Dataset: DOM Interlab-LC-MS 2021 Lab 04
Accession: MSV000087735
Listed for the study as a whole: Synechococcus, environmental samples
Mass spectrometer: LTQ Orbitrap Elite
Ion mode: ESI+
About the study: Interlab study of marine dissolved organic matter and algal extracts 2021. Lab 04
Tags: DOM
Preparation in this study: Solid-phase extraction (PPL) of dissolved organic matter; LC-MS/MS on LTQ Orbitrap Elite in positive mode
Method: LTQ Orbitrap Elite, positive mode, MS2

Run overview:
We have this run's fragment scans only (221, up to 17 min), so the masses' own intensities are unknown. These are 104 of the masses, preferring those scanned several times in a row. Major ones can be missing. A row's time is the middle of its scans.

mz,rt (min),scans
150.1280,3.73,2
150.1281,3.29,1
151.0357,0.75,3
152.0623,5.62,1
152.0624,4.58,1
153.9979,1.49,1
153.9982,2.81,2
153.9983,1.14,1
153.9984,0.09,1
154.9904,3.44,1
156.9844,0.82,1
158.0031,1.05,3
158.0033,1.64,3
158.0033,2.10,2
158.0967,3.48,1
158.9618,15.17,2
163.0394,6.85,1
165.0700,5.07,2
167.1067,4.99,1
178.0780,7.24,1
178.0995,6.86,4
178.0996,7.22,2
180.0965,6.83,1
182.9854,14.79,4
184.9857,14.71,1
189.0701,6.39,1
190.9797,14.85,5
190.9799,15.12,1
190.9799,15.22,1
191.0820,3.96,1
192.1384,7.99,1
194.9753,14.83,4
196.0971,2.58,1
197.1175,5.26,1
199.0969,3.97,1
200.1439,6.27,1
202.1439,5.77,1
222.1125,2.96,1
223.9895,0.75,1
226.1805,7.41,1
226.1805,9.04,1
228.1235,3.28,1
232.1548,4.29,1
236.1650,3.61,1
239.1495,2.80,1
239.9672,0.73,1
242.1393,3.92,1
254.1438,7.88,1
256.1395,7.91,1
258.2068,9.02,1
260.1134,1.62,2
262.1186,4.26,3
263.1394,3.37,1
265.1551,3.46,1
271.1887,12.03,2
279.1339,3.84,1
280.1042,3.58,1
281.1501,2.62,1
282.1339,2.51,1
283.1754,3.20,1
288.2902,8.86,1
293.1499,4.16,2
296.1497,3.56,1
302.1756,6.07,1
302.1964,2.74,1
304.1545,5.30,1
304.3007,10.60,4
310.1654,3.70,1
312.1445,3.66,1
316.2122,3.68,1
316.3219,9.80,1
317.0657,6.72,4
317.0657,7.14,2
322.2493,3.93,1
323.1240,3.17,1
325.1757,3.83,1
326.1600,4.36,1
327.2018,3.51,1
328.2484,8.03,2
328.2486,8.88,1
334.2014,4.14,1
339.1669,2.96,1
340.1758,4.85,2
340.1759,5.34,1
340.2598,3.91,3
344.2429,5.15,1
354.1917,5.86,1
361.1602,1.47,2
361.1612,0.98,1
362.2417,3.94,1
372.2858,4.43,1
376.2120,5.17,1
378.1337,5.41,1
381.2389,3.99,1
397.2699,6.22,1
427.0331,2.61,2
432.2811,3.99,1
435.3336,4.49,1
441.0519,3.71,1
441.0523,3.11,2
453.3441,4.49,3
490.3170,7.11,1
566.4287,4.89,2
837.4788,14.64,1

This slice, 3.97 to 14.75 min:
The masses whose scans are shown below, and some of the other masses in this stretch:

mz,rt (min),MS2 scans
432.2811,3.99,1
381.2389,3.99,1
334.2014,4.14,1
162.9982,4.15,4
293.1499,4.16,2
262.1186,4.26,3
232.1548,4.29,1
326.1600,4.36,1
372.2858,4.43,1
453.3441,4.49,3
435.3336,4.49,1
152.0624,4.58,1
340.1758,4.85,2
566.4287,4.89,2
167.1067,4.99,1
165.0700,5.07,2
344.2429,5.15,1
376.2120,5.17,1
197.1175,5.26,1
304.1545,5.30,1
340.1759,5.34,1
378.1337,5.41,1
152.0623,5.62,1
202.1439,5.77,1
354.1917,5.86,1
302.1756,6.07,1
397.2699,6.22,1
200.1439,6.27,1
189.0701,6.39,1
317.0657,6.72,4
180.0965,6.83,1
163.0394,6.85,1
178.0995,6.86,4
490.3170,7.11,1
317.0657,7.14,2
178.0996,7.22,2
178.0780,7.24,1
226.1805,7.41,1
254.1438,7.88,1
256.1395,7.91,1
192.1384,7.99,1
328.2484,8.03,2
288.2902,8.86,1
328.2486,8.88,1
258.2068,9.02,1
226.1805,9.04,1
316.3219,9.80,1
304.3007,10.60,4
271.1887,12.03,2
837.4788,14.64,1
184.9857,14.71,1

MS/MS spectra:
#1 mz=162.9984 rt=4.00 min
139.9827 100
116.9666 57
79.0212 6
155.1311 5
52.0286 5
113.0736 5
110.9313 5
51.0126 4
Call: Reads as inorganic or metal-containing ion.

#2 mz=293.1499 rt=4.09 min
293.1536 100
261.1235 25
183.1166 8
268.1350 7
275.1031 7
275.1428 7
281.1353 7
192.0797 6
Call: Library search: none. Candidate ion formulas, none certain: C15H21N2O4+ 0.75. If right, neutral C15H20N2O4, [M+H]+. Under C15H21N2O4+: peaks explained: 261.1235 C14H17N2O3+, 183.1166 C14H15+. Neutral losses: CH4O to 261.1235.

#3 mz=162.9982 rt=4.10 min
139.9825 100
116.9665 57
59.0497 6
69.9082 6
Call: Reads as inorganic or metal-containing ion. This scan alone may not settle the call.

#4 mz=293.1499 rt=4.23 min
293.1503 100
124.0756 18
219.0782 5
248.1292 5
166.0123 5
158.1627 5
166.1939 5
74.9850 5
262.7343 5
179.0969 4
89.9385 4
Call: Tentative composition C15H21N2O4+.

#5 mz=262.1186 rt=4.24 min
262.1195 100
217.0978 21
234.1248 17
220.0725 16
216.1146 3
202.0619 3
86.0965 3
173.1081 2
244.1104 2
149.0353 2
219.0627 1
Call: Neutral formula C13H15N3O3 ([M+H]+); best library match Imazapyr, SMILES n1cccc(C(=O)O)c1C1=NC(C)(C(C)C)C(=O)N1.
Annotated peaks: 86.0965: C5H12N+ (C8H4N2O3 lost); 173.1081: C11H13N2+ (C2H3NO3 lost); 202.0619: C10H8N3O2+ (C3H8O lost); 216.1146: C12H14N3O+ (CH2O2 lost); 217.0978: C12H13N2O2+ (CH3NO lost); 220.0725: C10H10N3O3+ (C3H6 lost); 234.1248: C12H16N3O2+ (CO lost); 262.1195: precursor

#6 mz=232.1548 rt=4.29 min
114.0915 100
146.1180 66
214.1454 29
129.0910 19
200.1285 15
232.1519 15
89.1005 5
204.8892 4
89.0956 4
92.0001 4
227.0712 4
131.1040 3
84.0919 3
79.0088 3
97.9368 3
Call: Composition C11H22NO4+; not identified further. Class: Fatty Acyls.
Annotated peaks: 114.0915: C6H12NO+ (C5H10O3 lost); 129.0910: C7H13O2+ (C4H9NO2 lost); 146.1180: C7H16NO2+ (C4H6O2 lost); 200.1285: C10H18NO3+ (CH4O lost)

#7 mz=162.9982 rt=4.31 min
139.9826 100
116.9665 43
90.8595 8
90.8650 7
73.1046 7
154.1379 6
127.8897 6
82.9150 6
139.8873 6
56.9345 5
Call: Reads as inorganic or metal-containing ion.

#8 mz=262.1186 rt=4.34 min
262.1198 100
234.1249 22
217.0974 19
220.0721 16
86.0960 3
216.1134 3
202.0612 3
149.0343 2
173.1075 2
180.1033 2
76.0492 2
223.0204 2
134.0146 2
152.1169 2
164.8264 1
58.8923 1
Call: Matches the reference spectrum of Imazapyr. Formula C13H15N3O3, ion [M+H]+, structure CC(C)C1(C)N=C(c2ncccc2C(=O)O)NC1=O.
Annotated peaks: 86.0960: C5H12N+ (C8H4N2O3 lost); 173.1075: C11H13N2+ (C2H3NO3 lost); 202.0612: C10H8N3O2+ (C3H8O lost); 216.1134: C12H14N3O+ (CH2O2 lost); 217.0974: C12H13N2O2+ (CH3NO lost); 220.0721: C10H10N3O3+ (C3H6 lost); 234.1249: C12H16N3O2+ (CO lost); 262.1198: precursor

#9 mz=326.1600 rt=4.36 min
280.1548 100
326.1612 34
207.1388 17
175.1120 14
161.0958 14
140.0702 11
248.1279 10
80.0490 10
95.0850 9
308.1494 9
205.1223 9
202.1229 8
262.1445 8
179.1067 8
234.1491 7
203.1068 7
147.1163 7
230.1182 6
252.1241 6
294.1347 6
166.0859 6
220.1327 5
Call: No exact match. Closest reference: 3-Pyrrolidineacetic acid, 2-carboxy-4-[(1Z,3E,5R)-5-carboxy-1-methyl-1,3-hexadien-1-yl]-, (2S,3S,4S)-, CC(=CC=CC(C)C(=O)O)C1CNC(C(=O)O)C1CC(=O)O ([M+H]+ 312.1442), shifted by +14.0157 (+CH2). 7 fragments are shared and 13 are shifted. So [M+H]+ of C16H23NO6. The scaffold is a hypothesis.
Annotated peaks: 80.0490: C5H6N+; 95.0850: C7H11+; 140.0702: C7H10NO2+ (C9H14O4 lost); 147.1163: C11H15+ (C5H9NO6 lost); 161.0958: C11H13O+ (C5H11NO5 lost); 166.0859: C9H12NO2+ (C7H12O4 lost); 175.1120: C12H15O+ (C4H9NO5 lost); 179.1067: C11H15O2+ (C5H9NO4 lost); 202.1229: C13H16NO+ (C3H8O5 lost); 203.1068: C13H15O2+ (C3H9NO4 lost); 205.1223: C13H17O2+ (C3H7NO4 lost); 207.1388: C13H19O2+ (C3H5NO4 lost); 230.1182: C14H16NO2+; 234.1491: C14H20NO2+ (C2H4O4 lost); 248.1279: C14H18NO3+ (C2H6O3 lost); 262.1445: C15H20NO3+ (CH2O2 + H2O lost); 280.1548: C15H22NO4+ (CH2O2 lost); 294.1347: C15H20NO5+ (CH4O lost); 308.1494: C16H22NO5+ (H2O lost); 326.1612: precursor

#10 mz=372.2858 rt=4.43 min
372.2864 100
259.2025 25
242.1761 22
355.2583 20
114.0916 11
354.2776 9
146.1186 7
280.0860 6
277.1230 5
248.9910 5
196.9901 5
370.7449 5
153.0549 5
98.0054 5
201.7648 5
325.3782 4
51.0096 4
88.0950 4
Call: Composition C19H38N3O4+; not identified further.
Annotated peaks: 51.0096: C3HN+•; 114.0916: C6H12NO+; 146.1186: C7H16NO2+; 153.0549: C8H9O3+; 242.1761: C13H24NO3+ (C6H14N2O lost); 259.2025: C13H27N2O3+ (C6H11NO lost); 354.2776: C19H36N3O3+ (H2O lost); 372.2864: precursor

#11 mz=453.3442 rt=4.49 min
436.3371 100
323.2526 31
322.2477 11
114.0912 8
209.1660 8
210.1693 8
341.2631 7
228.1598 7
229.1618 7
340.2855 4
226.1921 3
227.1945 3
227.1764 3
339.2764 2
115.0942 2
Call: Tentative composition C24H45N4O4+.

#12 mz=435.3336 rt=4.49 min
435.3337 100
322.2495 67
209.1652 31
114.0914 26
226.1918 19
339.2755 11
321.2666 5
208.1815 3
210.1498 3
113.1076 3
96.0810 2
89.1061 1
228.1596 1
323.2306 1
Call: Tentative composition C24H43N4O3+.
Annotated peaks: 114.0914: C6H12NO+; 208.1815: C12H22N3+; 209.1652: C12H21N2O+; 210.1498: C12H20NO2+; 226.1918: C12H24N3O+; 321.2666: C18H33N4O+ (C6H10O2 lost); 322.2495: C18H32N3O2+ (C6H11NO lost); 339.2755: C18H35N4O2+ (C6H8O lost); 435.3337: precursor

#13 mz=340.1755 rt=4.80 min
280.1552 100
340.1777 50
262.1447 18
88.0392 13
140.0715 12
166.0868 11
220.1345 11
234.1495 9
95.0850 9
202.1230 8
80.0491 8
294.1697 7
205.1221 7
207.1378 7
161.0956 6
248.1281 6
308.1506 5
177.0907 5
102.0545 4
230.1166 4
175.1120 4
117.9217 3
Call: C17H26NO6+; most likely C17H25NO6 as [M+H]+. No structure assigned. Class: Carboxylic acids and derivatives.
Annotated peaks: 80.0491: C5H6N+; 88.0392: C3H6NO2+; 95.0850: C7H11+; 102.0545: C4H8NO2+; 140.0715: C7H10NO2+; 161.0956: C11H13O+ (C6H13NO5 lost); 166.0868: C9H12NO2+ (C8H14O4 lost); 177.0907: C11H13O2+ (C6H13NO4 lost); 202.1230: C13H16NO+ (C4H10O5 lost); 205.1221: C13H17O2+ (C4H9NO4 lost); 207.1378: C13H19O2+ (C4H7NO4 lost); 220.1345: C13H18NO2+ (C4H8O4 lost); 234.1495: C14H20NO2+ (C3H6O4 lost); 248.1281: C14H18NO3+ (C3H8O3 lost); 262.1447: C15H20NO3+ (C2H6O3 lost); 280.1552: C15H22NO4+ (C2H4O2 lost); 294.1697: C16H24NO4+ (CH2O2 lost); 308.1506: C16H22NO5+ (CH4O lost); 340.1777: precursor

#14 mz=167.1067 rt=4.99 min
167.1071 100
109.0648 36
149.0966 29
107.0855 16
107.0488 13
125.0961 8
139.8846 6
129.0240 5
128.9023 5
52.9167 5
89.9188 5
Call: C10H15O2+; most likely C10H14O2 as [M+H]+. No structure assigned.
Annotated peaks: 107.0488: C7H7O+ (C3H8O lost); 107.0855: C8H11+ (C2H4O2 lost); 109.0648: C7H9O+ (C3H6O lost); 125.0961: C8H13O+ (C2H2O lost); 149.0966: C10H13O+ (H2O lost); 167.1071: precursor
Possible structures for C10H14O2 [M+H]+ (probability): 1-(4-hydroxy-1-methylcyclohexa-2,4-dien-1-yl)propan-2-one, CC(=O)CC1(C)C=CC(O)=CC1 0.11; Hamavellone A, CC(=O)C=CC1C(C)C1C(C)=O 0.09; none of these 0.80

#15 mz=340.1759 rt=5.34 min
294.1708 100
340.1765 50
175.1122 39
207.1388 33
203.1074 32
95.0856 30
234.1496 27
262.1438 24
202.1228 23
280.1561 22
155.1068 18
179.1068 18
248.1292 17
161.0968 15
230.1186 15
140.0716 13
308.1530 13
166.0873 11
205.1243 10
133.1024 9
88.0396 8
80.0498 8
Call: C17H26NO6+; most likely C17H25NO6 as [M+H]+. No structure assigned.
Annotated peaks: 80.0498: C5H6N+; 88.0396: C3H6NO2+; 95.0856: C7H11+; 133.1024: C10H13+; 140.0716: C7H10NO2+; 155.1068: C9H15O2+ (C8H11NO4 lost); 161.0968: C11H13O+ (C6H13NO5 lost); 166.0873: C9H12NO2+ (C8H14O4 lost); 175.1122: C12H15O+ (C5H11NO5 lost); 179.1068: C11H15O2+ (C6H11NO4 lost); 202.1228: C13H16NO+ (C4H10O5 lost); 203.1074: C13H15O2+ (C4H11NO4 lost); 207.1388: C13H19O2+ (C4H7NO4 lost); 230.1186: C14H16NO2+; 234.1496: C14H20NO2+ (C3H6O4 lost); 248.1292: C14H18NO3+ (C3H8O3 lost); 262.1438: C15H20NO3+ (C2H6O3 lost); 280.1561: C15H22NO4+ (C2H4O2 lost); 294.1708: C16H24NO4+ (CH2O2 lost); 340.1765: precursor

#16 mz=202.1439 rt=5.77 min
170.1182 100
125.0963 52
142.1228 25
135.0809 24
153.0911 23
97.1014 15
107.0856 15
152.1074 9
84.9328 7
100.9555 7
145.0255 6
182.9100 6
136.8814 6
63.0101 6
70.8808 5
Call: C10H20NO3+; most likely C10H19NO3 as [M+H]+. No structure assigned. Class: Fatty Acyls.
Annotated peaks: 97.1014: C7H13+ (C3H7NO3 lost); 107.0856: C8H11+; 125.0963: C8H13O+ (C2H7NO2 lost); 135.0809: C9H11O+; 142.1228: C8H16NO+ (C2H4O2 lost); 152.1074: C9H14NO+; 153.0911: C9H13O2+; 170.1182: C9H16NO2+ (CH4O lost)
Possible structures for C10H19NO3 [M+H]+ (probability): methyl 9-amino-9-oxononanoate, COC(=O)CCCCCCCC(N)=O 0.42; 10-amino-10-oxodecanoic acid, NC(=O)CCCCCCCCC(=O)O 0.03; 8-amino-3,6-dimethyl-8-oxooctanoic acid, CC(CCC(C)CC(=O)O)CC(N)=O 0.03; none of these 0.52

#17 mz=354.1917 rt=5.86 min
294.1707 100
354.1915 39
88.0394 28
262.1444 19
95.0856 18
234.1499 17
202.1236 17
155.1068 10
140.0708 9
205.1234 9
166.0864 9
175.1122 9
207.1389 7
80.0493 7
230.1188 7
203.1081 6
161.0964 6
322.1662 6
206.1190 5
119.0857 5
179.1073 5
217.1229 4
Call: C18H28NO6+; most likely C18H27NO6 as [M+H]+. No structure assigned.
Annotated peaks: 80.0493: C5H6N+; 88.0394: C3H6NO2+; 95.0856: C7H11+; 119.0857: C9H11+; 140.0708: C7H10NO2+; 155.1068: C9H15O2+ (C9H13NO4 lost); 161.0964: C11H13O+ (C7H15NO5 lost); 166.0864: C9H12NO2+ (C9H16O4 lost); 175.1122: C12H15O+ (C6H13NO5 lost); 179.1073: C11H15O2+ (C7H13NO4 lost); 202.1236: C13H16NO+ (C5H12O5 lost); 203.1081: C13H15O2+ (C5H13NO4 lost); 205.1234: C13H17O2+ (C5H11NO4 lost); 206.1190: C12H16NO2+ (C6H12O4 lost); 207.1389: C13H19O2+ (C5H9NO4 lost); 217.1229: C14H17O2+ (C4H11NO4 lost); 234.1499: C14H20NO2+ (C4H8O4 lost); 262.1444: C15H20NO3+ (C3H8O3 lost); 294.1707: C16H24NO4+ (C2H4O2 lost); 322.1662: C17H24NO5+ (CH4O lost); 354.1915: precursor
Possible structures for C18H27NO6 [M+H]+ (probability): COC(=O)CC1C(C(C)=CC=CC(C)C(=O)OC)CNC1C(=O)OC (in silico) 0.14; none of these 0.86

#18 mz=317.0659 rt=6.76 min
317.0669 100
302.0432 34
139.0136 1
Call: Composition C16H13O7+; not identified further.
Annotated peaks: 302.0432: C15H10O7+•; 317.0669: precursor

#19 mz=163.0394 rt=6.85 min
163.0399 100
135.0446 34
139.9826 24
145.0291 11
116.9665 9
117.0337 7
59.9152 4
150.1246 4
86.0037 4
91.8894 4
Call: C9H7O3+; most likely C9H6O3 as [M+H]+. No structure assigned.
Annotated peaks: 117.0337: C8H5O+ (CH2O2 lost); 135.0446: C8H7O2+ (CO lost); 145.0291: C9H5O2+ (H2O lost); 163.0399: precursor

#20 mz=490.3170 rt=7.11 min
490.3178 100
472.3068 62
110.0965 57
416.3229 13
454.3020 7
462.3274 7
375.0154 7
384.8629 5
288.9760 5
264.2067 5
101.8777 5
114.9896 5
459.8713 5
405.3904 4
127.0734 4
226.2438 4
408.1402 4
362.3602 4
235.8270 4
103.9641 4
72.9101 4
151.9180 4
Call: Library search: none. Formula: undetermined. Neutral losses: H2O to 472.3068. Small ions: 110.0965 C7H12N+.

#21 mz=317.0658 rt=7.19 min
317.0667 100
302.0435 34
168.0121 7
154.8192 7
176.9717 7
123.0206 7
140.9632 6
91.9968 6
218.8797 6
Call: Composition C16H13O7+; not identified further.

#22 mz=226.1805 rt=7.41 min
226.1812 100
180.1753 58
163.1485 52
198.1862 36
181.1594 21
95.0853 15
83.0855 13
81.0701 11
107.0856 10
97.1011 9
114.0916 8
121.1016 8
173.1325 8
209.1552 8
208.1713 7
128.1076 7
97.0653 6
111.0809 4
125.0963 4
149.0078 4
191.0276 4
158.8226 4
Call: Composition C13H24NO2+; not identified further.
Annotated peaks: 81.0701: C6H9+ (C7H15NO2 lost); 83.0855: C6H11+ (C7H13NO2 lost); 95.0853: C7H11+ (C6H13NO2 lost); 97.0653: C6H9O+ (C7H15NO lost); 97.1011: C7H13+ (C6H11NO2 lost); 107.0856: C8H11+ (C5H13NO2 lost); 111.0809: C7H11O+ (C6H13NO lost); 114.0916: C6H12NO+ (C7H12O lost); 121.1016: C9H13+ (C4H11NO2 lost); 125.0963: C8H13O+ (C5H11NO lost); 128.1076: C7H14NO+ (C6H10O lost); 163.1485: C12H19+ (CH5NO2 lost); 173.1325: C13H17+ (2 H2O + NH3 lost); 180.1753: C12H22N+ (CH2O2 lost); 181.1594: C12H21O+ (CH3NO lost); 198.1862: C12H24NO+ (CO lost); 226.1812: precursor

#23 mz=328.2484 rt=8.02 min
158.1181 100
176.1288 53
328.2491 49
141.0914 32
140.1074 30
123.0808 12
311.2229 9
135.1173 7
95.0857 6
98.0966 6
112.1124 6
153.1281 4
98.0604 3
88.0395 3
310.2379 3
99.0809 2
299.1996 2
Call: [M+H]+ of C18H33NO4; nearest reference CC(C)CC1NC(=O)CCCCCCCC(C)OC(=O)CC1O, or a close isomer.
Annotated peaks: 112.1124: C7H14N+; 123.0808: C8H11O+; 135.1173: C10H15+ (C8H19NO4 lost); 140.1074: C8H14NO+ (C10H20O3 lost); 158.1181: C8H16NO2+ (C10H18O2 lost); 176.1288: C8H18NO3+ (C10H16O lost); 310.2379: C18H32NO3+ (H2O lost); 328.2491: precursor

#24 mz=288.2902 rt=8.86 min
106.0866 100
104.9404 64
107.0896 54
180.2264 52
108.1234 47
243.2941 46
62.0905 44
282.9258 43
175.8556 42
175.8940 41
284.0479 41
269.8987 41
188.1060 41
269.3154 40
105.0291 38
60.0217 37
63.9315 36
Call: Composition C17H38NO2+; not identified further. Much of the strong signal is not assigned to this ion.

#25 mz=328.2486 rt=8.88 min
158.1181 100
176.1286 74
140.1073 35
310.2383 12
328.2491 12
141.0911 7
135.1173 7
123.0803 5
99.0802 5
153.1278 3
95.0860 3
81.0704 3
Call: Level 3: C18H33NO4 | [M+H]+ | CC(C)CC1NC(=O)CCCCCCCC(C)OC(=O)CC1O or isomer.
Annotated peaks: 123.0803: C8H11O+; 135.1173: C10H15+ (C8H19NO4 lost); 140.1073: C8H14NO+ (C10H20O3 lost); 158.1181: C8H16NO2+ (C10H18O2 lost); 176.1286: C8H18NO3+ (C10H16O lost); 310.2383: C18H32NO3+ (H2O lost); 328.2491: precursor

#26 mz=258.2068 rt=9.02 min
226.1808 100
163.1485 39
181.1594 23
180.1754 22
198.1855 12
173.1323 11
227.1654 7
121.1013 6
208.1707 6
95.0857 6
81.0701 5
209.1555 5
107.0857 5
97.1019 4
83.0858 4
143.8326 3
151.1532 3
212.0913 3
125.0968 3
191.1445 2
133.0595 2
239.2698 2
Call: C14H28NO3+; most likely C14H27NO3 as [M+H]+. No structure assigned. Class: Fatty Acyls.
Annotated peaks: 81.0701: C6H9+ (C8H19NO3 lost); 95.0857: C7H11+ (C7H17NO3 lost); 107.0857: C8H11+; 121.1013: C9H13+; 163.1485: C12H19+; 173.1323: C13H17+; 180.1754: C12H22N+ (C2H6O3 lost); 181.1594: C12H21O+ (C2H7NO2 lost); 198.1855: C12H24NO+ (C2H4O2 lost); 208.1707: C13H22NO+; 226.1808: C13H24NO2+ (CH4O lost); 227.1654: C13H23O3+ (CH5N lost)
Possible structures for C14H27NO3 [M+H]+ (probability): COC(=O)CCCCCCCCCCCC(N)=O (in silico) 0.09; 14-amino-14-oxotetradecanoic acid, NC(=O)CCCCCCCCCCCCC(=O)O (in silico) 0.03; none of these 0.88

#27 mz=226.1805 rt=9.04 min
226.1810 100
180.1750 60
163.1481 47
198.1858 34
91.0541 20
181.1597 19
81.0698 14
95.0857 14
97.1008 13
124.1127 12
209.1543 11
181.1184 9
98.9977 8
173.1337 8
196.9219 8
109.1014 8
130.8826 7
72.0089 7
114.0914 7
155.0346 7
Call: Composition C13H24NO2+; not identified further.
Annotated peaks: 72.0089: C2H2NO2+ (C11H22 lost); 81.0698: C6H9+ (C7H15NO2 lost); 91.0541: C7H7+; 95.0857: C7H11+ (C6H13NO2 lost); 97.1008: C7H13+ (C6H11NO2 lost); 109.1014: C8H13+ (C5H11NO2 lost); 114.0914: C6H12NO+ (C7H12O lost); 124.1127: C8H14N+ (C5H10O2 lost); 163.1481: C12H19+ (CH5NO2 lost); 173.1337: C13H17+ (2 H2O + NH3 lost); 180.1750: C12H22N+ (CH2O2 lost); 181.1597: C12H21O+ (CH3NO lost); 198.1858: C12H24NO+ (CO lost); 209.1543: C13H21O2+ (NH3 lost); 226.1810: precursor

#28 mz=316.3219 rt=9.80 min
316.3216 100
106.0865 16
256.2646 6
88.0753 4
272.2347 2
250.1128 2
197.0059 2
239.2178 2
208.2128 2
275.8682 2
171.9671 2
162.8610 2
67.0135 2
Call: Tentative composition C19H42NO2+.
Annotated peaks: 88.0753: C4H10NO+; 106.0865: C4H12NO2+; 256.2646: C16H34NO+ (C3H8O lost); 316.3216: precursor
Possible structures for C19H38O2 [M+NH4]+ (probability): FA 19:0, CCCCCCCCCCCCCCCCCCC(=O)O 0.23; Methyl stearate, CCCCCCCCCCCCCCCCCC(=O)OC 0.09; none of these 0.68

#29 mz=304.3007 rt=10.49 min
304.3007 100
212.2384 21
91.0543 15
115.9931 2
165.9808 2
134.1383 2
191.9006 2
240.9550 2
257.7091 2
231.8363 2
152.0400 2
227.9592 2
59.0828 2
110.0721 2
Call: Composition C21H38N+; not identified further.
Annotated peaks: 91.0543: C7H7+; 212.2384: C14H30N+ (C7H8 lost); 304.3007: precursor

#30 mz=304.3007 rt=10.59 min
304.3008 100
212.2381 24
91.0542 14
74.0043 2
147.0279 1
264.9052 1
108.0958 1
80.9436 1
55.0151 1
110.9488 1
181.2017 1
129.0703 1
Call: Benzododecinium, CCCCCCCCCCCC[N+](C)(C)Cc1ccccc1 or a close isomer (C21H38N, [M]+). Class: Benzene and substituted derivatives.
Annotated peaks: 91.0542: C7H7+; 212.2381: C14H30N+ (C7H8 lost); 304.3008: precursor

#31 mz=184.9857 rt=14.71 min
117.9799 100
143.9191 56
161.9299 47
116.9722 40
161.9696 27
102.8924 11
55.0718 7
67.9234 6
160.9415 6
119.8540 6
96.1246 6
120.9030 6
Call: Reads as inorganic or metal-containing ion.

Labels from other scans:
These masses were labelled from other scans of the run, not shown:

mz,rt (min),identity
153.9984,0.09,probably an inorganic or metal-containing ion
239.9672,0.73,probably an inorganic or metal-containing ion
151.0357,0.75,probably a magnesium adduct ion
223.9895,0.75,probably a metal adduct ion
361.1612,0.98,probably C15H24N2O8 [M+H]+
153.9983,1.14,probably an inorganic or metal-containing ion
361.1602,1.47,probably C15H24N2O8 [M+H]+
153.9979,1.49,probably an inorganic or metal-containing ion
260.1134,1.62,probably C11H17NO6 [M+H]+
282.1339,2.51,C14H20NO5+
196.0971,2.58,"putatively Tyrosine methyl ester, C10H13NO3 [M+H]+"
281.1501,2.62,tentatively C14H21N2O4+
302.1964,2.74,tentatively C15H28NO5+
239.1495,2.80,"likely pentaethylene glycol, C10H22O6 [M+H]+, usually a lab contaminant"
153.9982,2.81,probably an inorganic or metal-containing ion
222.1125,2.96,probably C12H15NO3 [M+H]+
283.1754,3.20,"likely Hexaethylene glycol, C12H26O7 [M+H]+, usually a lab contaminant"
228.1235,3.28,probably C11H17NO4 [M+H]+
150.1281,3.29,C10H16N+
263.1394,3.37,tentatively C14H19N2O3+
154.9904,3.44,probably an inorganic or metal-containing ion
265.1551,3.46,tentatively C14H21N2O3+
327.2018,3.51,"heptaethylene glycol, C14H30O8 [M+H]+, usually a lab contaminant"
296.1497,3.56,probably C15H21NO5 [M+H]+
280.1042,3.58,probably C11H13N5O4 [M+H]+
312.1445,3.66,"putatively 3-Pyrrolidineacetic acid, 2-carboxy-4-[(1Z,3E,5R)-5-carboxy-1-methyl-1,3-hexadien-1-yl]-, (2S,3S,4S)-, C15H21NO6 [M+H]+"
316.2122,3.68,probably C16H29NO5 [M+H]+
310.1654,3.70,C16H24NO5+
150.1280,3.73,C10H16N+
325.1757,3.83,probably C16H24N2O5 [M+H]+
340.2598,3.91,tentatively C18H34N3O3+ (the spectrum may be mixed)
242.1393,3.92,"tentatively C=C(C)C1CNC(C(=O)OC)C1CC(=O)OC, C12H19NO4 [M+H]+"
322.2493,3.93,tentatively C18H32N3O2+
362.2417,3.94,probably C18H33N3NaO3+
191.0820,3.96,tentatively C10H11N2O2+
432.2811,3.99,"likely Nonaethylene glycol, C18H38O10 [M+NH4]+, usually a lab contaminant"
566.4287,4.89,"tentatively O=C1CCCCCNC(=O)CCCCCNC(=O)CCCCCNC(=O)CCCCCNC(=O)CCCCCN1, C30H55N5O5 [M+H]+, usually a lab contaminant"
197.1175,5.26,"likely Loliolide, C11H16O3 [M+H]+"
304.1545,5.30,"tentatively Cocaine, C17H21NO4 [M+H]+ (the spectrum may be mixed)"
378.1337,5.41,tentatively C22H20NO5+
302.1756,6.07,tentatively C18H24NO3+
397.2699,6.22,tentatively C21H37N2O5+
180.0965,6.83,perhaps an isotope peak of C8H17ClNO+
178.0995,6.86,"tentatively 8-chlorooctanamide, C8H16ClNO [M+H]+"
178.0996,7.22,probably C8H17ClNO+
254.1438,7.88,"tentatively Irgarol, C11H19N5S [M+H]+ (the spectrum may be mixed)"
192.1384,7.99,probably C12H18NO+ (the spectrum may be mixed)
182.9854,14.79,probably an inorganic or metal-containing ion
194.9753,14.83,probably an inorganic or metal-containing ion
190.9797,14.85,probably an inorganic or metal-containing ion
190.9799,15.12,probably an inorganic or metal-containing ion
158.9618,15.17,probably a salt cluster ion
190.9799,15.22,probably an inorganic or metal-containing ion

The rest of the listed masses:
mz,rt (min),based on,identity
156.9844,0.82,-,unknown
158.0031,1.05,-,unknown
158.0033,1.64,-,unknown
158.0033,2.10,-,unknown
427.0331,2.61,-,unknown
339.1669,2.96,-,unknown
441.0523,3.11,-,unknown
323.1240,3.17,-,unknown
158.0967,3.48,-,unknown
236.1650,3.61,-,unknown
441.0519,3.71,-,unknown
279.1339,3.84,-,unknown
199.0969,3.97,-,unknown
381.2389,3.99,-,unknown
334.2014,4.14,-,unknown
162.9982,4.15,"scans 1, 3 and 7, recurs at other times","probably an inorganic or metal-containing ion (perhaps background, or a peak's tail)"
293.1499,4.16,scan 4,tentatively C15H21N2O4+
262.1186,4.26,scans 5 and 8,"putatively Imazapyr, C13H15N3O3 [M+H]+"
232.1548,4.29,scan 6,C11H22NO4+
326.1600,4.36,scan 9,probably C16H23NO6 [M+H]+
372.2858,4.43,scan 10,C19H38N3O4+
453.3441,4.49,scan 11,tentatively C24H45N4O4+
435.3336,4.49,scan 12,tentatively C24H43N4O3+
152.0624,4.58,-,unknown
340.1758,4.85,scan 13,probably C17H25NO6 [M+H]+
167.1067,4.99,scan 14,probably C10H14O2 [M+H]+
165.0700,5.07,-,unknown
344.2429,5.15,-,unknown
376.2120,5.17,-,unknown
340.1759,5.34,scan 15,probably C17H25NO6 [M+H]+
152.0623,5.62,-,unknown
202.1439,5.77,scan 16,probably C10H19NO3 [M+H]+
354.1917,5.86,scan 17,probably C18H27NO6 [M+H]+
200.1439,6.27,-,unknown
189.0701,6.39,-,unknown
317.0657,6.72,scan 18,C16H13O7+
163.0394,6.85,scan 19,probably C9H6O3 [M+H]+
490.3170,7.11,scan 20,unknown
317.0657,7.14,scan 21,probably C16H13O7+
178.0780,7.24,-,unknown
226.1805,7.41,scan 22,C13H24NO2+
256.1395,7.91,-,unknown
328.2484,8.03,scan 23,"tentatively CC(C)CC1NC(=O)CCCCCCCC(C)OC(=O)CC1O or an isomer, C18H33NO4 [M+H]+"
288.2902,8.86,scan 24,probably C17H38NO2+ (the spectrum may be mixed)
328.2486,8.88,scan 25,"tentatively CC(C)CC1NC(=O)CCCCCCCC(C)OC(=O)CC1O or an isomer, C18H33NO4 [M+H]+"
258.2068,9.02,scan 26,probably C14H27NO3 [M+H]+
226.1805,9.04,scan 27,C13H24NO2+
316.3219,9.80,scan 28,tentatively C19H42NO2+
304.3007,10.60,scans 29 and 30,"Benzododecinium or an isomer, C21H38N [M]+, usually a lab contaminant"
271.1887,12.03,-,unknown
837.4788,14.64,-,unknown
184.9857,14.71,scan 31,probably an inorganic or metal-containing ion